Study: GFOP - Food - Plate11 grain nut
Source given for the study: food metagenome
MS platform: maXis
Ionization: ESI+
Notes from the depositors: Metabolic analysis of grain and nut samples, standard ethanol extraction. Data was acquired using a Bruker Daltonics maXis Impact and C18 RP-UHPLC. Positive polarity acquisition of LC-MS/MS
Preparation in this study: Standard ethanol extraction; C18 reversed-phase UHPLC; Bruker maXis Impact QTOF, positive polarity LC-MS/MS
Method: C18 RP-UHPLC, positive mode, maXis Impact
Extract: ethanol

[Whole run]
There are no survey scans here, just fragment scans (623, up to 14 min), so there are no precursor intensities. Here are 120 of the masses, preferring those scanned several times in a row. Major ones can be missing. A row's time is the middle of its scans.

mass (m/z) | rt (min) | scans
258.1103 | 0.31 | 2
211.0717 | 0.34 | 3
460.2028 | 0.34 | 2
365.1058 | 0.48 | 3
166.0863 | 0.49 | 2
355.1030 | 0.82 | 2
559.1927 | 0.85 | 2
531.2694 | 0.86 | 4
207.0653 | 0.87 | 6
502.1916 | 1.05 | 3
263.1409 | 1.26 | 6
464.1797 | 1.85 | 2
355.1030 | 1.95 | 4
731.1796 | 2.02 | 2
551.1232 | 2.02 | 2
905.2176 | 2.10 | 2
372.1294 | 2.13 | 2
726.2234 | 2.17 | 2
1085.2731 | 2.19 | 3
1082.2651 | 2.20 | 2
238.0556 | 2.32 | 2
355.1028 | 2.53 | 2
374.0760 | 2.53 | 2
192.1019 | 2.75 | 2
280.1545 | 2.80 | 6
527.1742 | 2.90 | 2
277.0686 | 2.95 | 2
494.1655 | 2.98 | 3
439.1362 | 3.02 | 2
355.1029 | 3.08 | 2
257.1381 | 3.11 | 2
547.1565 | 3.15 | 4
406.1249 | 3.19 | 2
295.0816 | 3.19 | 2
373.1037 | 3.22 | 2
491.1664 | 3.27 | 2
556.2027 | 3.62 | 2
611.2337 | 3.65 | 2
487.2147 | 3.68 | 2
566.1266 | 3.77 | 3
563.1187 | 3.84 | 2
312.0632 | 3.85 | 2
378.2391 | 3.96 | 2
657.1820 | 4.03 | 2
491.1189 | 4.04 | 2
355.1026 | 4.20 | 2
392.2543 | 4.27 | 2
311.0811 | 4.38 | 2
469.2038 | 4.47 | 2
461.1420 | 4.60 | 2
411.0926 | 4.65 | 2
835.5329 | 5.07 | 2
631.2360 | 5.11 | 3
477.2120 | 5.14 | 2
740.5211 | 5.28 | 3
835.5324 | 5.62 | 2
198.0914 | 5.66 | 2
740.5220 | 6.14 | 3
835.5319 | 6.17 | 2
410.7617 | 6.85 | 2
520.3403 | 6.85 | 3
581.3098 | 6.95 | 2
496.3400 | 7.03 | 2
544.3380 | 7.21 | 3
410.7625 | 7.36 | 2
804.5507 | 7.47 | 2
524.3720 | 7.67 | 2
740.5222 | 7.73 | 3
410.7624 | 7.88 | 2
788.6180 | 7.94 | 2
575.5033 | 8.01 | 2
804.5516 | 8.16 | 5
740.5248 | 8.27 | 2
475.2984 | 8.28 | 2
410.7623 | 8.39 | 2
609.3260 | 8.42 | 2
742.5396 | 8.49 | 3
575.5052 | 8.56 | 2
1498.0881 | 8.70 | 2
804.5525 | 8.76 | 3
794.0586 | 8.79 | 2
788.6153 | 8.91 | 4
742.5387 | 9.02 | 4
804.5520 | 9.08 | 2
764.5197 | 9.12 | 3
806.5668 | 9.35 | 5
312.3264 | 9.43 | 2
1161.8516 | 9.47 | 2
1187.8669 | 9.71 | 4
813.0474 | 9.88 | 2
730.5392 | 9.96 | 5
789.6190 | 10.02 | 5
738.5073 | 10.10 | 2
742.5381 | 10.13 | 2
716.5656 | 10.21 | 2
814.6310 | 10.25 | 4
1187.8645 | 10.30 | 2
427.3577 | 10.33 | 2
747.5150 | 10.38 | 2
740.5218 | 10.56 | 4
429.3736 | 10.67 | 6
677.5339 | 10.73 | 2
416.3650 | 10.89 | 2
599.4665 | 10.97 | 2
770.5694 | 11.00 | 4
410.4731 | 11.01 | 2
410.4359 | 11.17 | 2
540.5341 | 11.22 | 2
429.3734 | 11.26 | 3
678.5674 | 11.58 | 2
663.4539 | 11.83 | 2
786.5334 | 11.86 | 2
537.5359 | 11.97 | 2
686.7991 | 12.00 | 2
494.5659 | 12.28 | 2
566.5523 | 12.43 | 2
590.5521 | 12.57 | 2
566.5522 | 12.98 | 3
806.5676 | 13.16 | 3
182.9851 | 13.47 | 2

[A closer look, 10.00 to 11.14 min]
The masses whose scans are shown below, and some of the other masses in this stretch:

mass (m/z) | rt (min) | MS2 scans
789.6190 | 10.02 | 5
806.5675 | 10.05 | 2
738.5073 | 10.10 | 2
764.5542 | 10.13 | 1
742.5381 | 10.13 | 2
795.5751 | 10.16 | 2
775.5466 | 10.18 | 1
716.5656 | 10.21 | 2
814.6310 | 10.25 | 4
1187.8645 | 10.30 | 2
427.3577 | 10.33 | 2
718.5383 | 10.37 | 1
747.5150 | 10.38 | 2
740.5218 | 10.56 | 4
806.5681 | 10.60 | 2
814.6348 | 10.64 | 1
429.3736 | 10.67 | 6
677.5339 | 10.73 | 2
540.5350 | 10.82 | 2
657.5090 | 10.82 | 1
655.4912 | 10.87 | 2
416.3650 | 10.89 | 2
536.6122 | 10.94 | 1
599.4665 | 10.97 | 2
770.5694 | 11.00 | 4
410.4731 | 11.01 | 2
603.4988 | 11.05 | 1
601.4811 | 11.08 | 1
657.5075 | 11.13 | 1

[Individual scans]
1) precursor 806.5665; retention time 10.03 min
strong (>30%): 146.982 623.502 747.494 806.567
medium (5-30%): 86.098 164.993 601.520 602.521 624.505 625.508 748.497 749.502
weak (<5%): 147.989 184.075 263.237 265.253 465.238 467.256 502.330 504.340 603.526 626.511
Ion formula probably C44H82NNaO8P+. Confidence 0.74. Class: Glycerophospholipids.
Peak assignments: 806.567 C44H82NNaO8P+ (precursor) | 747.494 C41H73NaO8P+ (C3H9N lost) | 601.520 C39H69O4+ | 467.256 C25H40O6P+ | 465.238 C23H39NaO6P+ | 164.993 C2H7NaO5P+ | 146.982 C2H5NaO4P+

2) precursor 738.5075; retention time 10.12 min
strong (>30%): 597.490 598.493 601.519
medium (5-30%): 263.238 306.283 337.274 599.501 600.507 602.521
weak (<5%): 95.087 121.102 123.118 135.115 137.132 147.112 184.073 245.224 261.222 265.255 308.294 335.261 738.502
Lipid: PE 36:5 (C41H72NO8P, [M+H]+). Only the total of carbons and double bonds is known.
Peak assignments: 738.502 C41H73NO8P+ (precursor) | 601.519 C39H69O4+ (C2H4NO4P lost) | 597.490 C39H65O4+ (C2H8NO4P lost) | 337.274 C21H37O3+ | 308.294 C20H38NO+ | 263.238 C18H31O+ | 121.102 C9H13+

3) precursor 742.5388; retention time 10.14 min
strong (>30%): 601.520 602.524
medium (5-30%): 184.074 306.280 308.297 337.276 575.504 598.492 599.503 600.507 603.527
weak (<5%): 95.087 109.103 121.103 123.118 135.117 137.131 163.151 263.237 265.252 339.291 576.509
Ion formula C41H77NO8P+; adduct and structure open. Confidence 0.99.
Peak assignments: 601.520 C39H69O4+ (C2H8NO4P lost) | 599.503 C39H67O4+ | 575.504 C37H67O4+ (C4H10NO4P lost) | 339.291 C21H39O3+ | 306.280 C20H36NO+ | 265.252 C18H33O+ | 263.237 C18H31O+ | 184.074 C5H15NO4P+

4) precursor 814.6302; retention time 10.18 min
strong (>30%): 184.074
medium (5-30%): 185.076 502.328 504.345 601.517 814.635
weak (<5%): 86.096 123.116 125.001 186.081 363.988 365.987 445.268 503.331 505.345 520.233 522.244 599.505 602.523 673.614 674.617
phosphatidylcholine; PC 38:2; C46H88NO8P; [M+H]+.
Peak assignments: 814.635 C46H89NO8P+ (precursor) | 601.517 C39H69O4+ | 504.345 C26H51NO6P+ | 502.328 C26H49NO6P+ | 184.074 C5H15NO4P+

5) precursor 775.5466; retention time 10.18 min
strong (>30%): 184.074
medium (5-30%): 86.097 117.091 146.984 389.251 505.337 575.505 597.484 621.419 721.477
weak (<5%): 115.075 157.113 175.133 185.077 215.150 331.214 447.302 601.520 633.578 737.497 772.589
Fragments with one fitting formula: 117.091 C6H13O2+, 86.097 C5H12N+.

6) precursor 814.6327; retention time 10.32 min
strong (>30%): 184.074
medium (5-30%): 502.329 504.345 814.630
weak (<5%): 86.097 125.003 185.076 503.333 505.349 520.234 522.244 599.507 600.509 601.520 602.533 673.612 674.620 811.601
Fragments are those of a phosphatidylcholine. Mass fits PC 38:2, C46H88NO8P, as [M+H]+.
Peak assignments: 814.630 C46H89NO8P+ (precursor) | 601.520 C39H69O4+ | 504.345 C26H51NO6P+ | 502.329 C26H49NO6P+ | 184.074 C5H15NO4P+

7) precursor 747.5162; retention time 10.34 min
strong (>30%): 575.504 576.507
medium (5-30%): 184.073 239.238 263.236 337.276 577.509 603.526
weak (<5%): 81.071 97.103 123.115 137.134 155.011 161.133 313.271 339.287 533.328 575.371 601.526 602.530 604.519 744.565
Ion C40H76O10P+, likely [M+H]+ of C40H75O10P; structure open. Confidence 0.95.
Peak assignments: 575.504 C37H67O4+ (C3H9O6P lost) | 239.238 C16H31O+

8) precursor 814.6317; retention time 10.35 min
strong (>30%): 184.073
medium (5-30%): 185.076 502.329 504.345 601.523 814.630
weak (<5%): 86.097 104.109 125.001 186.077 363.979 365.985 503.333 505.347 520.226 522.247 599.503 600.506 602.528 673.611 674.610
[M+H]+ of PC 38:2, C46H88NO8P (rule-based lipid annotation).
Peak assignments: 814.630 C46H89NO8P+ (precursor) | 504.345 C26H51NO6P+ | 502.329 C26H49NO6P+ | 184.073 C5H15NO4P+

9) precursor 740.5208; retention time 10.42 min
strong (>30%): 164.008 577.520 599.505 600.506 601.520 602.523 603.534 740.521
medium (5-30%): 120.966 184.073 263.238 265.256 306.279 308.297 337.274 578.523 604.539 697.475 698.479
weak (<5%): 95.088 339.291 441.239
Ion formula C39H76NNaO8P+; adduct and structure open. This ion alone may not settle the call. Confidence 0.96.
Peak assignments: 740.521 C39H76NNaO8P+ (precursor) | 603.534 C37H72NaO4+ (C2H4NO4P lost) | 577.520 C37H69O4+ (C2H7NNaO4P lost) | 441.239 C21H39NaO6P+ | 337.274 C21H37O3+ | 306.279 C20H36NO+ | 263.238 C18H31O+ | 164.008 C2H8NNaO4P+

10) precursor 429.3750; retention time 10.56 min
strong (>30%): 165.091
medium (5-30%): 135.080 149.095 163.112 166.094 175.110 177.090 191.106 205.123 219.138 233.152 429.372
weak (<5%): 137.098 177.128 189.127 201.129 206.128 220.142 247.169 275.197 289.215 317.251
Ion formula C29H49O2+; adduct and structure open. Confidence 0.99.
Ranked candidates: 0.12 Cc1c(C)c2c(c(C)c1O)C=CC(C)(CCCC(C)CCCC(C)CCCC(C)C)O2 as [M+H]+ | 0.09 Tocopherylquinone, CC1=C(C)C(=O)C(CCC(C)(O)CCCC(C)CCCC(C)CCCC(C)C)=C(C)C1=O as [M+H-H2O]+ | 0.04 Cc1c(C)c2c(c(C)c1O)CCC(C)(CCCC(C)CCCC(C)CCCC(C)(C)O)O2 as [M+H-H2O]+ | 0.03 13-hydroxy-alpha-tocopherol, Cc1c(C)c2c(c(C)c1O)CCC(C)(CCCC(C)CCCC(C)CCCC(C)CO)O2 as [M+H-H2O]+ | 0.72 something else
Peak assignments: 429.372 C29H49O2+ (precursor) | 247.169 C16H23O2+ (C13H26 lost) | 219.138 C14H19O2+ | 205.123 C13H17O2+ | 191.106 C12H15O2+ | 177.090 C11H13O2+ | 165.091 C10H13O2+ | 163.112 C11H15O+ | 135.080 C9H11O+

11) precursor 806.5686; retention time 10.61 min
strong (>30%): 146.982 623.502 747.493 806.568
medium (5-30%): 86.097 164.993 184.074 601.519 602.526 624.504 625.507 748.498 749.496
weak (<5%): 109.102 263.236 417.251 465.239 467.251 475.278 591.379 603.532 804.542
Ion formula probably C44H82NNaO8P+. Confidence 0.74. Class: Glycerophospholipids.
Peak assignments: 806.568 C44H82NNaO8P+ (precursor) | 747.493 C41H73NaO8P+ (C3H9N lost) | 465.239 C23H39NaO6P+ | 164.993 C2H7NaO5P+ | 146.982 C2H5NaO4P+ | 86.097 C5H12N+

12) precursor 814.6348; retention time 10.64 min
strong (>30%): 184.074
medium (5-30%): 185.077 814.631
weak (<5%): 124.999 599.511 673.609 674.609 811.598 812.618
phosphatidylcholine; PC 38:2; C46H88NO8P; [M+H]+.
Peak assignments: 814.631 C46H89NO8P+ (precursor) | 184.074 C5H15NO4P+

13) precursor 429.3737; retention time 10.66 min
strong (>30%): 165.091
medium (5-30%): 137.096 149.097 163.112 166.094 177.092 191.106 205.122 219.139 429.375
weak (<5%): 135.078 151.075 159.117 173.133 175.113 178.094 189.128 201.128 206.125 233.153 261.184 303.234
Ion formula C29H49O2+; adduct and structure open. Confidence 0.96.
Peak assignments: 429.375 C29H49O2+ (precursor) | 233.153 C15H21O2+ (C14H28 lost) | 219.139 C14H19O2+ | 205.122 C13H17O2+ | 191.106 C12H15O2+ | 177.092 C11H13O2+ | 175.113 C12H15O+ | 165.091 C10H13O2+ | 163.112 C11H15O+ | 159.117 C12H15+ | 149.097 C10H13O+ | 137.096 C9H13O+

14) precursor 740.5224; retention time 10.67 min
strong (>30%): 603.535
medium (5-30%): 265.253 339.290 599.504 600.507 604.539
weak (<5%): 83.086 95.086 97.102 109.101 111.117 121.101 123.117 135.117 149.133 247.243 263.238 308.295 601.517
Ion formula probably C41H75NO8P+. Confidence 0.84. Class: Glycerophospholipids. This scan alone may not settle the call.
Peak assignments: 603.535 C39H71O4+ (C2H4NO4P lost) | 599.504 C39H67O4+ (C2H8NO4P lost) | 339.290 C21H39O3+ | 308.295 C20H38NO+ | 265.253 C18H33O+

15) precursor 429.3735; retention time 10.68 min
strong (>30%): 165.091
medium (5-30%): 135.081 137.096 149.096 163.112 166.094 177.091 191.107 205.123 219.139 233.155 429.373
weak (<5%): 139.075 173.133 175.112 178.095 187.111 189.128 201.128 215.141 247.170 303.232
Ion formula C29H49O2+; adduct and structure open. Confidence 0.96.
Peak assignments: 429.373 C29H49O2+ (precursor) | 233.155 C15H21O2+ (C14H28 lost) | 219.139 C14H19O2+ | 205.123 C13H17O2+ | 191.107 C12H15O2+ | 177.091 C11H13O2+ | 175.112 C12H15O+ | 165.091 C10H13O2+ | 163.112 C11H15O+ | 149.096 C10H13O+ | 137.096 C9H13O+ | 135.081 C9H11O+

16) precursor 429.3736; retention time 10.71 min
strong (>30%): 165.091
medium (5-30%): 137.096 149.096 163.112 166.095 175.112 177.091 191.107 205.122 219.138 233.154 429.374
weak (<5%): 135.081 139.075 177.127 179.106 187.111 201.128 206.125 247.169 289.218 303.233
Ion formula C29H49O2+; adduct and structure open. Confidence 0.96. Class: Prenol lipids.
Peak assignments: 429.374 C29H49O2+ (precursor) | 233.154 C15H21O2+ (C14H28 lost) | 219.138 C14H19O2+ | 205.122 C13H17O2+ | 201.128 C14H17O+ | 191.107 C12H15O2+ | 177.091 C11H13O2+ | 175.112 C12H15O+ | 165.091 C10H13O2+ | 163.112 C11H15O+ | 149.096 C10H13O+ | 137.096 C9H13O+ | 135.081 C9H11O+

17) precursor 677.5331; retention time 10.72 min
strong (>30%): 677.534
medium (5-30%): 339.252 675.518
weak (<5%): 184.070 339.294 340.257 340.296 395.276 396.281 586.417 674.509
Ion formula probably C39H74NaO7+.
Peak assignments: 677.534 C39H74NaO7+ (precursor) | 395.276 C21H40NaO5+ | 339.252 C20H35O4+

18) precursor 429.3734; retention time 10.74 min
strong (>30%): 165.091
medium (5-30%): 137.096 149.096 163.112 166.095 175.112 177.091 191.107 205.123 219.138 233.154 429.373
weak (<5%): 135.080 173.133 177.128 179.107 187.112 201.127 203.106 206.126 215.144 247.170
Ion formula C29H49O2+; adduct and structure open. Confidence 0.96.
Peak assignments: 429.373 C29H49O2+ (precursor) | 233.154 C15H21O2+ (C14H28 lost) | 219.138 C14H19O2+ | 205.123 C13H17O2+ | 191.107 C12H15O2+ | 177.091 C11H13O2+ | 175.112 C12H15O+ | 165.091 C10H13O2+ | 163.112 C11H15O+ | 149.096 C10H13O+ | 137.096 C9H13O+

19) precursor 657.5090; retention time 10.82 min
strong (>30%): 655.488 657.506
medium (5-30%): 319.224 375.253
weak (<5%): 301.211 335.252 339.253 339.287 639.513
Ion formula probably C39H70NaO6+. This scan alone may not settle the call.

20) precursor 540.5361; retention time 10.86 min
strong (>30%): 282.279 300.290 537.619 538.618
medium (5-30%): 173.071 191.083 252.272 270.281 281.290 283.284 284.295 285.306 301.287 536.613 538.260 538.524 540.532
Ion formula probably C34H70NO3+. Some main peaks are unassigned, so the spectrum may be mixed.

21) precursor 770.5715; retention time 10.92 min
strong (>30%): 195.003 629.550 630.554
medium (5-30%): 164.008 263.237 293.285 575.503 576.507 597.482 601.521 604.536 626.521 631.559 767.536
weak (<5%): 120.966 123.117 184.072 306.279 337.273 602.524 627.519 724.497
Lipid: PE 38:3 (C43H80NO8P, [M+H]+).
Peak assignments: 629.550 C41H73O4+ (C2H8NO4P lost) | 601.521 C39H69O4+ (C4H12NO4P lost) | 575.503 C37H67O4+ (C6H14NO4P lost) | 337.273 C21H37O3+ | 306.279 C20H36NO+ | 293.285 C20H37O+ | 263.237 C18H31O+ | 123.117 C9H15+

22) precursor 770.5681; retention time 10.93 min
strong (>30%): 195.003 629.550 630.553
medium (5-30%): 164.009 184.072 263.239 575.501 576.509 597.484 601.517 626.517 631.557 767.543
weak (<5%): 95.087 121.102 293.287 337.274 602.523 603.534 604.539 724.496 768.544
Ion formula C43H81NO8P+; adduct and structure open.

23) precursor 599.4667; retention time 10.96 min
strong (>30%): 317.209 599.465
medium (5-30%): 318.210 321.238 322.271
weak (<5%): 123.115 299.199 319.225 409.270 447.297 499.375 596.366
Ion C36H64NaO5+, likely [M+Na]+ of C36H64O5; structure open. Confidence 0.72.
Peak assignments: 599.465 C36H64NaO5+ (precursor) | 499.375 C30H52NaO4+ (C6H12O lost) | 319.225 C18H32NaO3+ | 317.209 C18H30NaO3+

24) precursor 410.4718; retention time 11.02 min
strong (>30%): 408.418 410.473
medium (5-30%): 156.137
Ion formula probably C28H60N+. This scan alone may not settle the call.

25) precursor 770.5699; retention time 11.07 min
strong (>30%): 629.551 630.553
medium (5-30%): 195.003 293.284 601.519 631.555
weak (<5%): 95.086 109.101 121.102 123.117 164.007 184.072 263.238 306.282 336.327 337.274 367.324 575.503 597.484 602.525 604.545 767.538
Lipid: PE 38:3 (C43H80NO8P, [M+H]+). Only the total of carbons and double bonds is known.
Peak assignments: 629.551 C41H73O4+ (C2H8NO4P lost) | 601.519 C39H69O4+ (C4H12NO4P lost) | 575.503 C37H67O4+ (C6H14NO4P lost) | 337.274 C21H37O3+ | 293.284 C20H37O+

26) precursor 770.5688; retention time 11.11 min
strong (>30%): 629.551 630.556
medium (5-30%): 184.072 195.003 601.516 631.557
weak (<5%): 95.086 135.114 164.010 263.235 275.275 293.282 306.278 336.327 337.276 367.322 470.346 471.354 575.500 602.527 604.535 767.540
Ion formula C43H81NO8P+; adduct and structure open. Confidence 0.95.
Peak assignments: 629.551 C41H73O4+ (C2H8NO4P lost) | 184.072 C5H15NO4P+

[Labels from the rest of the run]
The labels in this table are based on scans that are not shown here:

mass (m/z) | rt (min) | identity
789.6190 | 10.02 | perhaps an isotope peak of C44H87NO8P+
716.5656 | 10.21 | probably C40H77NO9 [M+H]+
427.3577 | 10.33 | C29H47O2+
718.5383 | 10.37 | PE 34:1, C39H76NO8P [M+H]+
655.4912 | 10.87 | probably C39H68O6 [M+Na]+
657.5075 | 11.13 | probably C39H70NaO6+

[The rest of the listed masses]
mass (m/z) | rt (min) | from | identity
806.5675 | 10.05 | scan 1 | tentatively C44H82NNaO8P+
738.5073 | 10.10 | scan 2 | PE 36:5, C41H72NO8P [M+H]+
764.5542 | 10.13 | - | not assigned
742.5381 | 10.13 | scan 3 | C41H77NO8P+
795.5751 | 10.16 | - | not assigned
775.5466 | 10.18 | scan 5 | not assigned
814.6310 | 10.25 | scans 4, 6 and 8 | PC 38:2, C46H88NO8P [M+H]+
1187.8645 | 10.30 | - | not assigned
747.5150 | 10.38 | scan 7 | probably C40H75O10P [M+H]+
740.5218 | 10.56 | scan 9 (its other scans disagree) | probably C39H76NNaO8P+
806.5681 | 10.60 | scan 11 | tentatively C44H82NNaO8P+
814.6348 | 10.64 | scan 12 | PC 38:2, C46H88NO8P [M+H]+
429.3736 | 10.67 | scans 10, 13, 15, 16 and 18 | C29H49O2+
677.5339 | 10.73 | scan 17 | tentatively C39H74NaO7+
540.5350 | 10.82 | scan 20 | tentatively C34H70NO3+ (the spectrum may be mixed)
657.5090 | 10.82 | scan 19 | tentatively C39H70NaO6+
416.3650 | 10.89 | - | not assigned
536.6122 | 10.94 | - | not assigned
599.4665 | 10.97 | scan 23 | probably C36H64O5 [M+Na]+
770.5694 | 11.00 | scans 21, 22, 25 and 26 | PE 38:3, C43H80NO8P [M+H]+
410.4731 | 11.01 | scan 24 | tentatively C28H60N+
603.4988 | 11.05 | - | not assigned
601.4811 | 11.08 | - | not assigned